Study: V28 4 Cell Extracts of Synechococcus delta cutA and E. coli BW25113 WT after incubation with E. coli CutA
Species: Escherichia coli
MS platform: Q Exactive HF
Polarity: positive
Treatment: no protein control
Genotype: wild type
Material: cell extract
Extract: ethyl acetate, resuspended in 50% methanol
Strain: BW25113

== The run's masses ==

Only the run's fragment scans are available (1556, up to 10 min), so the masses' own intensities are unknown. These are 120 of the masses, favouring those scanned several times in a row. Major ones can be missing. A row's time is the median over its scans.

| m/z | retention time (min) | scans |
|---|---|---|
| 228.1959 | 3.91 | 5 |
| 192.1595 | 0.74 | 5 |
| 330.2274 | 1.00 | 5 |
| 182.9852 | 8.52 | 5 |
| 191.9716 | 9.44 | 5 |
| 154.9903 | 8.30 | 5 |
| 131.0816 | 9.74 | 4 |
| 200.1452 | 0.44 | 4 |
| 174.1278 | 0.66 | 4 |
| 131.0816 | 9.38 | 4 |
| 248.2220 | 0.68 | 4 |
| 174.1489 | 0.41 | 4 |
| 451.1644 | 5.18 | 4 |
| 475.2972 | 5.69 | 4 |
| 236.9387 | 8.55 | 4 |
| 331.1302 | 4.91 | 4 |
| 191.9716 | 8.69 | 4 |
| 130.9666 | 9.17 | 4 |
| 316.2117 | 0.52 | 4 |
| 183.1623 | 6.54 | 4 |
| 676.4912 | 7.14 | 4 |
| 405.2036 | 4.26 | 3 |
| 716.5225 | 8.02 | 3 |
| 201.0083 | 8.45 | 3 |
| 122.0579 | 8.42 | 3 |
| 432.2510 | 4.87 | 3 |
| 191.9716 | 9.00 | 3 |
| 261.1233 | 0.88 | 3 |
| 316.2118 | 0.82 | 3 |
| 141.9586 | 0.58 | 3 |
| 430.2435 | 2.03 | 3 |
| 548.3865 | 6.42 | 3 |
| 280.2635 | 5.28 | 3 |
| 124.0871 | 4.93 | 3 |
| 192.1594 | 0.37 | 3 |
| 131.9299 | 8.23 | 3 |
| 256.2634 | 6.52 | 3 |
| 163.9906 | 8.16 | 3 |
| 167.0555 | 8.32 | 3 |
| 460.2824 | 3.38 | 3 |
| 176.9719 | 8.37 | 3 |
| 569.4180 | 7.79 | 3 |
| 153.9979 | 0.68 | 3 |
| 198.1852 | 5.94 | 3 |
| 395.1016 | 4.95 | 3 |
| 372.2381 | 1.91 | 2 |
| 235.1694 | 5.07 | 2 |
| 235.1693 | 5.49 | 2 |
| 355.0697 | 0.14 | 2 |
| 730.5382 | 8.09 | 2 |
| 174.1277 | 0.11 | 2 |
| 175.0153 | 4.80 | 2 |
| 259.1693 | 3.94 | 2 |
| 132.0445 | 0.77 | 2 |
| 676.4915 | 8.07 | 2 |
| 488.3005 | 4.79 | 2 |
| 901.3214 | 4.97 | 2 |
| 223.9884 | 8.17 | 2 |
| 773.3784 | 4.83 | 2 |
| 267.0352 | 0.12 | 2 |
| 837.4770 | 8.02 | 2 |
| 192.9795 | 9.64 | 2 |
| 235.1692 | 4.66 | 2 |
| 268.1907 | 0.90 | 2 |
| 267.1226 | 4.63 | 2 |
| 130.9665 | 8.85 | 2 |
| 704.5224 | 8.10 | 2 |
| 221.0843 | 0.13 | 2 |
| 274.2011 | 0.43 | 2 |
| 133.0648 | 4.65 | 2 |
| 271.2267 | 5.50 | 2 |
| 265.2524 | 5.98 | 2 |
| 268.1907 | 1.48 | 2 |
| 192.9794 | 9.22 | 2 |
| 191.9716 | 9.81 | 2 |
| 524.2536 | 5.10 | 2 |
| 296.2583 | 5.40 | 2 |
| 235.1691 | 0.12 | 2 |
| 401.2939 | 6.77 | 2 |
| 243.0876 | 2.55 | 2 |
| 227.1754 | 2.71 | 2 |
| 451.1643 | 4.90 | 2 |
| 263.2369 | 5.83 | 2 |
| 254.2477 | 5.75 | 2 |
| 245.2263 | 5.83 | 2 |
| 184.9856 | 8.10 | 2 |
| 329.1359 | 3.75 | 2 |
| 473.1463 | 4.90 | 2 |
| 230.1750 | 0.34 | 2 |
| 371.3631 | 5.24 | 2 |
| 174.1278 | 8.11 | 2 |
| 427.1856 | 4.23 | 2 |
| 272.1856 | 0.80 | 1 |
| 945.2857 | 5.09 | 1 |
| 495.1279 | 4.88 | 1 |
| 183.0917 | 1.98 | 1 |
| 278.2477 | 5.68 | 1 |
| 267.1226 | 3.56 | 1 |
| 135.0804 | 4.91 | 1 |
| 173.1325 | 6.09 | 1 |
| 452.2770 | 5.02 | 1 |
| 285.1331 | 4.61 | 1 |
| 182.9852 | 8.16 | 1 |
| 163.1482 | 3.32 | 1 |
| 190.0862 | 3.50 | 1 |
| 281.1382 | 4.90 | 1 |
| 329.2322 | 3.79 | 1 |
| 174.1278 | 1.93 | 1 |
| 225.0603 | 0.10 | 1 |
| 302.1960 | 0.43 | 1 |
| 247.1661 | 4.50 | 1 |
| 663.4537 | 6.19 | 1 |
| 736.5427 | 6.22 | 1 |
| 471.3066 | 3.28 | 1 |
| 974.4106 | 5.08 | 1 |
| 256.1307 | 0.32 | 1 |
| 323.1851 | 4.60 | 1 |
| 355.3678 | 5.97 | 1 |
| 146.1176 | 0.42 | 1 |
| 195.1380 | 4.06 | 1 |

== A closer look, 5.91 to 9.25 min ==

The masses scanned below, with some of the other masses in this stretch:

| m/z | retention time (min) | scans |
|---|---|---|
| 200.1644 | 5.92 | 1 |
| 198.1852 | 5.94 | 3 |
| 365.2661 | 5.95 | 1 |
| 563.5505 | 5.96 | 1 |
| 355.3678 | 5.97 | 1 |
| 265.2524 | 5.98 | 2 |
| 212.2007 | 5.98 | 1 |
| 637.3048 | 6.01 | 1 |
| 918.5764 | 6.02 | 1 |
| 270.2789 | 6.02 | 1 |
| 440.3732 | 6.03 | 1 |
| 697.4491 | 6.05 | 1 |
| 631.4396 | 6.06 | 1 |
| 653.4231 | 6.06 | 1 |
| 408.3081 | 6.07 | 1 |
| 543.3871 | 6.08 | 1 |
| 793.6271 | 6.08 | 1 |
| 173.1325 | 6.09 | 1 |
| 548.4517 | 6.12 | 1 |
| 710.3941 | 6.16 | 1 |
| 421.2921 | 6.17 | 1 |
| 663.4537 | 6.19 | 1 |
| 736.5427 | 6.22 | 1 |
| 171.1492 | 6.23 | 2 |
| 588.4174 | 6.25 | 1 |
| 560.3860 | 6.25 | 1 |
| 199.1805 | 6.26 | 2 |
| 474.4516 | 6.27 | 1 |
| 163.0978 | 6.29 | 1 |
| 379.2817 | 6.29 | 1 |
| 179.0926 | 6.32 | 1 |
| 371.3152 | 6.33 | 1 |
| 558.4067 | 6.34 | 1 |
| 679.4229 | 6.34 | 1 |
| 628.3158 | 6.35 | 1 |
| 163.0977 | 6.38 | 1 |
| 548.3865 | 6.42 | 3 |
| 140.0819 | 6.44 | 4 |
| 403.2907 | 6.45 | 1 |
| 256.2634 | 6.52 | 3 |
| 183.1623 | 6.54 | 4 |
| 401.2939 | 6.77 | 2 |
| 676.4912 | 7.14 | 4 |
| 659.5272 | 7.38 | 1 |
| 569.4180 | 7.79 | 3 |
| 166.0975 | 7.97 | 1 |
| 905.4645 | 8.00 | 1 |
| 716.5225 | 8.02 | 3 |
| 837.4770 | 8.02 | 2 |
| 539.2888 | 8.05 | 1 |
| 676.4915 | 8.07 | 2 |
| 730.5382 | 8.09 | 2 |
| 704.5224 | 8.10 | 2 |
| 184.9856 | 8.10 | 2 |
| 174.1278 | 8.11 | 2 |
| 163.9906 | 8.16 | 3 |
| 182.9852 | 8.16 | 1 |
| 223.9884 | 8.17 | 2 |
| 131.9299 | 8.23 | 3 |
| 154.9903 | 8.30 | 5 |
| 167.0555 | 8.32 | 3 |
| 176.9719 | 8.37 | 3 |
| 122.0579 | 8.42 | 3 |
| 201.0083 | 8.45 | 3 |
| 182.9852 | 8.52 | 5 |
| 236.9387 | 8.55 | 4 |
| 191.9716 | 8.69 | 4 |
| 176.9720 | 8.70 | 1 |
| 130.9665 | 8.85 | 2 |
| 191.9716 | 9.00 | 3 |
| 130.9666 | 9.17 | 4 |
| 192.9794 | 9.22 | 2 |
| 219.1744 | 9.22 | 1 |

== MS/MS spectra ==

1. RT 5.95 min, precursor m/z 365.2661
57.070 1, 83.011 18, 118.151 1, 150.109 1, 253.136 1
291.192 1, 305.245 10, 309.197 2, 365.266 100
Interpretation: Tentatively 9-acetyloxyoctadecanoic acid, CCCCCCCCCC(CCCCCCCC(=O)O)OC(C)=O or a related isomer (C20H38O4, [M+Na]+). Likely class: Fatty Acyls.
Peaks: 57.070 = C4H9+ | 83.011 = C2H4NaO2+ | 305.245 = C18H34NaO2+ (loss of C2H4O2) | 365.266 = C20H38NaO4+ (precursor)
Possible structures for C20H38O4 [M+Na]+ (probability): 9-acetyloxyoctadecanoic acid, CCCCCCCCCC(CCCCCCCC(=O)O)OC(C)=O: 0.10 | 10-acetyloxyoctadecanoic acid, CCCCCCCCC(CCCCCCCCC(=O)O)OC(C)=O: 0.10 | 8-acetyloxyoctadecanoic acid, CCCCCCCCCCC(CCCCCCC(=O)O)OC(C)=O: 0.08 | 12-acetyloxyoctadecanoic acid, CCCCCCC(CCCCCCCCCCC(=O)O)OC(C)=O: 0.03 | 7-acetyloxyoctadecanoic acid, CCCCCCCCCCCC(CCCCCC(=O)O)OC(C)=O: 0.03 | none of these: 0.66

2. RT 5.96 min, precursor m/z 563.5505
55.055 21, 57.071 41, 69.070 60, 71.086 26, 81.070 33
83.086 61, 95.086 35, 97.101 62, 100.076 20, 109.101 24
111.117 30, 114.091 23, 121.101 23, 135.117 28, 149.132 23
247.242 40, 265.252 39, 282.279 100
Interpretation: The ion is C36H71N2O2+. Likely class: Fatty Acyls.
Peaks: 55.055 = C4H7+ | 57.071 = C4H9+ | 69.070 = C5H9+ | 71.086 = C5H11+ | 81.070 = C6H9+ | 83.086 = C6H11+ | 95.086 = C7H11+ | 97.101 = C7H13+ | 100.076 = C5H10NO+ | 109.101 = C8H13+ | 111.117 = C8H15+ | 114.091 = C6H12NO+ | 121.101 = C9H13+ | 135.117 = C10H15+ | 149.132 = C11H17+ | 247.242 = C18H31+ | 265.252 = C18H33O+

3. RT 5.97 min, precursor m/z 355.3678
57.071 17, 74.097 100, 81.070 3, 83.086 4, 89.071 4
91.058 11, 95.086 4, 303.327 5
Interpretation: Candidate ion formulas, none certain: C22H47N2O+ 0.57. Top candidate: [M+H]+ of C22H46N2O. If C22H47N2O+: fragment formulas: 89.071 C3H9N2O+, 74.097 C4H12N+, 57.071 C4H9+.

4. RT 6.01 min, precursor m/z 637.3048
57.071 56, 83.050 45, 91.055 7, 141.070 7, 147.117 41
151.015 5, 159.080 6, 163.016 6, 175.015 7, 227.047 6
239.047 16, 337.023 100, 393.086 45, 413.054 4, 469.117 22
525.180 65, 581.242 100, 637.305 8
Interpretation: Tentative composition C33H51O8P2+.

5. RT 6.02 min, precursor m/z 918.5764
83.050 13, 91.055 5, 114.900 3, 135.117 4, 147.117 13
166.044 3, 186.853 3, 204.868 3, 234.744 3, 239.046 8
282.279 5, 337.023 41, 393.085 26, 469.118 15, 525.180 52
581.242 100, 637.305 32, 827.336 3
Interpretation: By mass alone: 147.117 C11H15+, 91.055 C7H7+, 83.050 C5H7O+.

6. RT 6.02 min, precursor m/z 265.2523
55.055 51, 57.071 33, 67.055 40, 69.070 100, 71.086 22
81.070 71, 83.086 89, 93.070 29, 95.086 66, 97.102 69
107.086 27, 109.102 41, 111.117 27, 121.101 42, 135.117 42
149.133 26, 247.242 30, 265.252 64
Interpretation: The ion is C18H33O+. Likely class: Fatty Acyls.
Peaks: 55.055 = C4H7+ | 57.071 = C4H9+ | 67.055 = C5H7+ | 69.070 = C5H9+ | 71.086 = C5H11+ | 81.070 = C6H9+ | 83.086 = C6H11+ | 93.070 = C7H9+ | 95.086 = C7H11+ | 97.102 = C7H13+ | 107.086 = C8H11+ | 109.102 = C8H13+ | 111.117 = C8H15+ | 121.101 = C9H13+ | 135.117 = C10H15+ | 149.133 = C11H17+ | 247.242 = C18H31+ (loss of H2O) | 265.252 = C18H33O+ (precursor)

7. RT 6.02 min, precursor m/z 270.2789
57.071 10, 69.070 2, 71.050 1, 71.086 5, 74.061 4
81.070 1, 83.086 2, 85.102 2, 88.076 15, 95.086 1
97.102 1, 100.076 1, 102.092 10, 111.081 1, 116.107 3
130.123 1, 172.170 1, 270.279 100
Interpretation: Tentatively Heptadecanamide, CCCCCCCCCCCCCCCCC(N)=O or a related isomer (C17H35NO, [M+H]+). Likely class: Fatty Acyls.
Peaks: 57.071 = C4H9+ | 69.070 = C5H9+ | 71.050 = C4H7O+ | 71.086 = C5H11+ | 74.061 = C3H8NO+ | 81.070 = C6H9+ | 83.086 = C6H11+ | 85.102 = C6H13+ | 88.076 = C4H10NO+ | 95.086 = C7H11+ | 97.102 = C7H13+ | 100.076 = C5H10NO+ | 102.092 = C5H12NO+ | 111.081 = C7H11O+ | 116.107 = C6H14NO+ | 130.123 = C7H16NO+ | 172.170 = C10H22NO+ (loss of C7H14) | 270.279 = C17H36NO+ (precursor)

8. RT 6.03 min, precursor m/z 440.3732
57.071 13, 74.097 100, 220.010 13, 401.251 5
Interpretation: Tentative composition C26H50NO4+.
Peaks: 57.071 = C4H9+ | 74.097 = C4H12N+

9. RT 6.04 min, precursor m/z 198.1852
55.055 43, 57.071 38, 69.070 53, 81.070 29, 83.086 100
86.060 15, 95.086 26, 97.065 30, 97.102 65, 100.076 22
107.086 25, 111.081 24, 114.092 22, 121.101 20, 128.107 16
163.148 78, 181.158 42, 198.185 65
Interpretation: The ion is C12H24NO+. Likely class: Fatty Acyls.
Peaks: 55.055 = C4H7+ | 57.071 = C4H9+ | 69.070 = C5H9+ | 81.070 = C6H9+ | 83.086 = C6H11+ | 86.060 = C4H8NO+ | 95.086 = C7H11+ | 97.065 = C6H9O+ | 97.102 = C7H13+ | 100.076 = C5H10NO+ (loss of C7H14) | 107.086 = C8H11+ | 111.081 = C7H11O+ (loss of C5H13N) | 114.092 = C6H12NO+ (loss of C6H12) | 121.101 = C9H13+ | 128.107 = C7H14NO+ (loss of C5H10) | 163.148 = C12H19+ (loss of H2O + NH3) | 181.158 = C12H21O+ (loss of NH3) | 198.185 = C12H24NO+ (precursor)
Possible structures for C12H25NO2 [M+H-H2O]+ (probability): 3-hydroxydodecanamide, CCCCCCCCCC(O)CC(N)=O: 0.07 | CCCCCCC(O)CCCCC(N)=O (in silico): 0.03 | none of these: 0.90

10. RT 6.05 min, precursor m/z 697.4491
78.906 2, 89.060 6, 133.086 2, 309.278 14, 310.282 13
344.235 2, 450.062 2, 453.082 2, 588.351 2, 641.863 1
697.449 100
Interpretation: By mass alone: 133.086 C6H13O3+, 89.060 C4H9O2+. Possible markers: 89.060 (polyethylene glycol unit).

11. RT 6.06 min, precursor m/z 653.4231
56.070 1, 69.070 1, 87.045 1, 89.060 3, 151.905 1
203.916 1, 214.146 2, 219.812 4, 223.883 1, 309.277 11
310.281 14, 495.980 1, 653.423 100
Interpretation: By mass alone: 89.060 C4H9O2+, 87.045 C4H7O2+, 69.070 C5H9+. Possible markers: 89.060 (polyethylene glycol unit).

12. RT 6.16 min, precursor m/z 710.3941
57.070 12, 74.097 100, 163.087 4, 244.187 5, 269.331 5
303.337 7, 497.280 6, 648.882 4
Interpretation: By mass alone: 74.097 C4H12N+, 57.070 C4H9+.

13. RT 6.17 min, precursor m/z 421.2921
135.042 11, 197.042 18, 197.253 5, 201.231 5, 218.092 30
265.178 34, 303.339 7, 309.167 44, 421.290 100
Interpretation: No annotation.

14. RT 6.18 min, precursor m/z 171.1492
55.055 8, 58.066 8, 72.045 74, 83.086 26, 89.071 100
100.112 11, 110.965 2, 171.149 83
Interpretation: Ion C9H19N2O+, likely [M+H]+ of C9H18N2O; structure open.
Peaks: 55.055 = C4H7+ | 58.066 = C3H8N+ | 72.045 = C3H6NO+ (loss of C6H13N) | 83.086 = C6H11+ (loss of C3H8N2O) | 89.071 = C3H9N2O+ (loss of C6H10) | 100.112 = C6H14N+ (loss of C3H5NO) | 171.149 = C9H19N2O+ (precursor)
Possible structures for C9H18N2O [M+H]+ (probability): 3-Cyclohexyl-1,1-dimethylurea, CN(C)C(=O)NC1CCCCC1: 0.28 | none of these: 0.72

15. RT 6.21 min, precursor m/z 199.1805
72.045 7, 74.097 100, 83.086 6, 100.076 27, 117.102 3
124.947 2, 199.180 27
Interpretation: Ion C11H23N2O+, likely [M+H]+ of C11H22N2O; structure open. Likely class: Organic carbonic acids and derivatives.
Peaks: 72.045 = C3H6NO+ | 74.097 = C4H12N+ | 83.086 = C6H11+ | 100.076 = C5H10NO+ (loss of C6H13N) | 199.180 = C11H23N2O+ (precursor)
Possible structures for C11H22N2O [M+H]+ (probability): 3-cyclohexyl-1,1-diethylurea, CCN(CC)C(=O)NC1CCCCC1: 0.20 | none of these: 0.80

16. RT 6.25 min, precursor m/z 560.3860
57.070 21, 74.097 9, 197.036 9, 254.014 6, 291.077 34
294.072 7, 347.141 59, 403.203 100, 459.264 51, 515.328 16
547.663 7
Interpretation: By mass alone: 74.097 C4H12N+, 57.070 C4H9+.

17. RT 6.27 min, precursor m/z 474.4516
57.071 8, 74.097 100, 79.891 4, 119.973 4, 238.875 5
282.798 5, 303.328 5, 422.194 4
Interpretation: Candidate ion formulas, none certain: C28H60NO4+ 0.67. If C28H60NO4+: assigned ions: 74.097 C4H12N+, 57.071 C4H9+.

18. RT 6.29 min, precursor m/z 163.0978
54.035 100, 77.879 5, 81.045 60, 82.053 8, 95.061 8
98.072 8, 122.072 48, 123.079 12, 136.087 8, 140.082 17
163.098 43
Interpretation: The ion is C8H11N4+.
Peaks: 54.035 = C3H4N+ | 81.045 = C4H5N2+ (loss of C4H6N2) | 95.061 = C5H7N2+ (loss of C3H4N2) | 98.072 = C4H8N3+ (loss of C4H3N) | 122.072 = C6H8N3+ (loss of C2H3N) | 123.079 = C6H9N3+• | 136.087 = C7H10N3+ (loss of HCN) | 163.098 = C8H11N4+ (precursor)

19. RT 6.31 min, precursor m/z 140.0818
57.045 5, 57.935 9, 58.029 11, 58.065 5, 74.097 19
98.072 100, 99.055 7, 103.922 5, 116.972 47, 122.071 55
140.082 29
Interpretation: Ion C6H10N3O+, likely [M+H]+ of C6H9N3O; structure open.
Peaks: 57.045 = C2H5N2+ (loss of C4H5NO) | 58.029 = C2H4NO+ (loss of C4H6N2) | 58.065 = C3H8N+ (loss of C3H2N2O) | 98.072 = C4H8N3+ (loss of C2H2O) | 99.055 = C4H7N2O+ (loss of C2H3N) | 122.071 = C6H8N3+ (loss of H2O) | 140.082 = C6H10N3O+ (precursor)

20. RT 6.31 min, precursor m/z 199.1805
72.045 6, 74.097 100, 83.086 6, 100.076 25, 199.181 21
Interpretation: Ion C11H23N2O+, likely [M+H]+ of C11H22N2O; structure open. Likely class: Organic carbonic acids and derivatives.
Peaks: 72.045 = C3H6NO+ | 74.097 = C4H12N+ | 83.086 = C6H11+ | 100.076 = C5H10NO+ (loss of C6H13N) | 199.181 = C11H23N2O+ (precursor)
Possible structures for C11H22N2O [M+H]+ (probability): 3-cyclohexyl-1,1-diethylurea, CCN(CC)C(=O)NC1CCCCC1: 0.20 | none of these: 0.80

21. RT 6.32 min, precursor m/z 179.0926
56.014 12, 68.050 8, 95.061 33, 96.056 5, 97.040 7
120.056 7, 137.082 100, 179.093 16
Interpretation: The ion is C8H11N4O+.
Peaks: 56.014 = C2H2NO+ | 68.050 = C4H6N+ | 95.061 = C5H7N2+ (loss of C3H4N2O) | 96.056 = C4H6N3+ (loss of C4H5NO) | 97.040 = C4H5N2O+ (loss of C4H6N2) | 120.056 = C6H6N3+ (loss of C2H5NO) | 137.082 = C6H9N4+ (loss of C2H2O) | 179.093 = C8H11N4O+ (precursor)

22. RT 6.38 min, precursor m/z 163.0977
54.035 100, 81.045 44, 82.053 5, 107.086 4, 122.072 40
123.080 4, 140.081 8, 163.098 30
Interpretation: The ion is C8H11N4+.
Peaks: 54.035 = C3H4N+ | 81.045 = C4H5N2+ (loss of C4H6N2) | 122.072 = C6H8N3+ (loss of C2H3N) | 163.098 = C8H11N4+ (precursor)

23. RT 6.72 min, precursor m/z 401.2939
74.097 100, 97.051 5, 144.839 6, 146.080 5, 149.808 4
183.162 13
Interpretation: By mass alone: 97.051 C3H5N4+, 74.097 C4H12N+.

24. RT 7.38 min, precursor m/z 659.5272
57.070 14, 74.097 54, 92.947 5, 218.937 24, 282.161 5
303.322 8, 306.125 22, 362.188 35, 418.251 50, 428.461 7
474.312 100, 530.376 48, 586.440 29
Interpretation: By mass alone: 74.097 C4H12N+, 57.070 C4H9+.

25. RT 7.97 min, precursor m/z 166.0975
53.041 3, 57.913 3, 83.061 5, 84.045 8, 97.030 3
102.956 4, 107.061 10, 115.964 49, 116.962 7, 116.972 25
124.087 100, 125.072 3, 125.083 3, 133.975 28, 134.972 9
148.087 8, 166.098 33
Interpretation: Ion C8H12N3O+, likely [M+H]+ of C8H11N3O; structure open.

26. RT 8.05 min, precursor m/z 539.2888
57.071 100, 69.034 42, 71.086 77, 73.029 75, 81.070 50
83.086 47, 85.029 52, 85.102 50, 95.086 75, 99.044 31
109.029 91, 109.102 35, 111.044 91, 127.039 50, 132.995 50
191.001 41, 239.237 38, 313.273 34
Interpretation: By mass alone: 127.039 C6H7O3+, 111.044 C6H7O2+, 109.102 C8H13+, 109.029 C6H5O2+, 99.044 C5H7O2+, 95.086 C7H11+, 85.102 C6H13+, 85.029 C4H5O2+, 83.086 C6H11+, 81.070 C6H9+, 73.029 C3H5O2+, 71.086 C5H11+, 69.034 C4H5O+.

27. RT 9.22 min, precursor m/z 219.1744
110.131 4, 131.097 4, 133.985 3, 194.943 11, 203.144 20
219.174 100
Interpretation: Tentative composition C15H23O+.

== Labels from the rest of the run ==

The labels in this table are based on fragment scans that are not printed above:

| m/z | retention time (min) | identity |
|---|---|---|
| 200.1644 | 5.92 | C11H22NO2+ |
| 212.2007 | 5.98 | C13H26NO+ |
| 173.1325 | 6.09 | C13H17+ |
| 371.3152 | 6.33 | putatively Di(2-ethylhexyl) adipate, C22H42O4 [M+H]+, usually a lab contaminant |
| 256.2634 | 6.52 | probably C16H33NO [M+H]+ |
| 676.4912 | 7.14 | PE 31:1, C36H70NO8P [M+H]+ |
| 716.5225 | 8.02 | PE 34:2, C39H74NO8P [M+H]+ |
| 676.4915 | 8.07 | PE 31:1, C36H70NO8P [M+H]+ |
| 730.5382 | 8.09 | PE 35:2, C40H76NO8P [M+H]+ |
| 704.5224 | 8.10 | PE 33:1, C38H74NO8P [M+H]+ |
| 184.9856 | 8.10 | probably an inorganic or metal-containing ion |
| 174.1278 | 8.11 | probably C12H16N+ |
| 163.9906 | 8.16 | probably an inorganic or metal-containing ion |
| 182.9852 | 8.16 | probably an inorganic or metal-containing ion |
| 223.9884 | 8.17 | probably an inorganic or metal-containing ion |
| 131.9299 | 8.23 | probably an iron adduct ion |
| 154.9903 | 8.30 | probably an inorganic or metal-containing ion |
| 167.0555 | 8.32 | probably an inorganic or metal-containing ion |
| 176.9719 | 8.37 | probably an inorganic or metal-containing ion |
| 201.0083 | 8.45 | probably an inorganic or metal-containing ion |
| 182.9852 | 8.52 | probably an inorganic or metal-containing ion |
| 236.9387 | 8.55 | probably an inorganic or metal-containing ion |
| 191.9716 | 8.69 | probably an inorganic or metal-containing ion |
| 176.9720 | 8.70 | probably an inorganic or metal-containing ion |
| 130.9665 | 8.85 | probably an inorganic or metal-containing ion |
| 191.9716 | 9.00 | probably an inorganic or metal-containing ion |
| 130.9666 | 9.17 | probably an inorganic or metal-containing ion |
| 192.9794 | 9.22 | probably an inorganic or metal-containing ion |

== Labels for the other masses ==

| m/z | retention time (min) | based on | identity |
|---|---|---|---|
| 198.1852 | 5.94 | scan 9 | C12H24NO+ |
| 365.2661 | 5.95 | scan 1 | tentatively 9-acetyloxyoctadecanoic acid or an isomer, C20H38O4 [M+Na]+ |
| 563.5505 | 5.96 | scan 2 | C36H71N2O2+ |
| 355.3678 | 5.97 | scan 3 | unlabelled |
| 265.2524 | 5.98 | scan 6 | C18H33O+ |
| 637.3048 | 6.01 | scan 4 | tentatively C33H51O8P2+ |
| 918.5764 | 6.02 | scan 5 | unlabelled |
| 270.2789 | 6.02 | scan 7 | tentatively Heptadecanamide or an isomer, C17H35NO [M+H]+, usually a lab contaminant |
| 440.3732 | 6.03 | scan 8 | tentatively C26H50NO4+ |
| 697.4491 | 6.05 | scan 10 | unlabelled |
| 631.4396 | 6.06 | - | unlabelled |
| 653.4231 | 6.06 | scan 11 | unlabelled |
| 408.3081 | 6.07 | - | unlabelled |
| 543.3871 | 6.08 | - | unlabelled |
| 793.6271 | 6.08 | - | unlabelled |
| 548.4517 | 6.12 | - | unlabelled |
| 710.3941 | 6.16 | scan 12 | unlabelled |
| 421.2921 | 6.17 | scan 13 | unlabelled |
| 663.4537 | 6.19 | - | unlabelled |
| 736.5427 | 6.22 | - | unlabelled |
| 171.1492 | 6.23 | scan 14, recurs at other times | probably C9H18N2O [M+H]+ (perhaps background, or a peak's tail) |
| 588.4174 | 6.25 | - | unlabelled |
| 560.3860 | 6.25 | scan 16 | unlabelled |
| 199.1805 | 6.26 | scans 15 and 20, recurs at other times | probably C11H22N2O [M+H]+ (perhaps background, or a peak's tail) |
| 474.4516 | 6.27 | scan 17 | unlabelled |
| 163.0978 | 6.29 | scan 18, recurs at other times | C8H11N4+ (perhaps background, or a peak's tail) |
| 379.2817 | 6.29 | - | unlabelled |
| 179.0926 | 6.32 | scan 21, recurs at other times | C8H11N4O+ (perhaps background, or a peak's tail) |
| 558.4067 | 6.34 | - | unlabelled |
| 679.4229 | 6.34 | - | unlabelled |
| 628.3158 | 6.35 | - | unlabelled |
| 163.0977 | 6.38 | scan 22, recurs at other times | C8H11N4+ (perhaps background, or a peak's tail) |
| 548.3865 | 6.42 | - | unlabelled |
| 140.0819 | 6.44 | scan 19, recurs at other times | probably C6H9N3O [M+H]+ (perhaps background, or a peak's tail) |
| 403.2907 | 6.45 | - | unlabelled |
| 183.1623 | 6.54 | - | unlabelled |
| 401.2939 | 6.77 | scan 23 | unlabelled |
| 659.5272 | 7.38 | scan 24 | unlabelled |
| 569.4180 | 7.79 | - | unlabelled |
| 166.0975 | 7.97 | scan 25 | probably C8H11N3O [M+H]+ |
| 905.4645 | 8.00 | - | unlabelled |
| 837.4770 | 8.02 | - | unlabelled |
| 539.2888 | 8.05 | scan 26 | unlabelled |
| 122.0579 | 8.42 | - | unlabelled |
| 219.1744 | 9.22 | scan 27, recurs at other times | tentatively C15H23O+ (perhaps background, or a peak's tail) |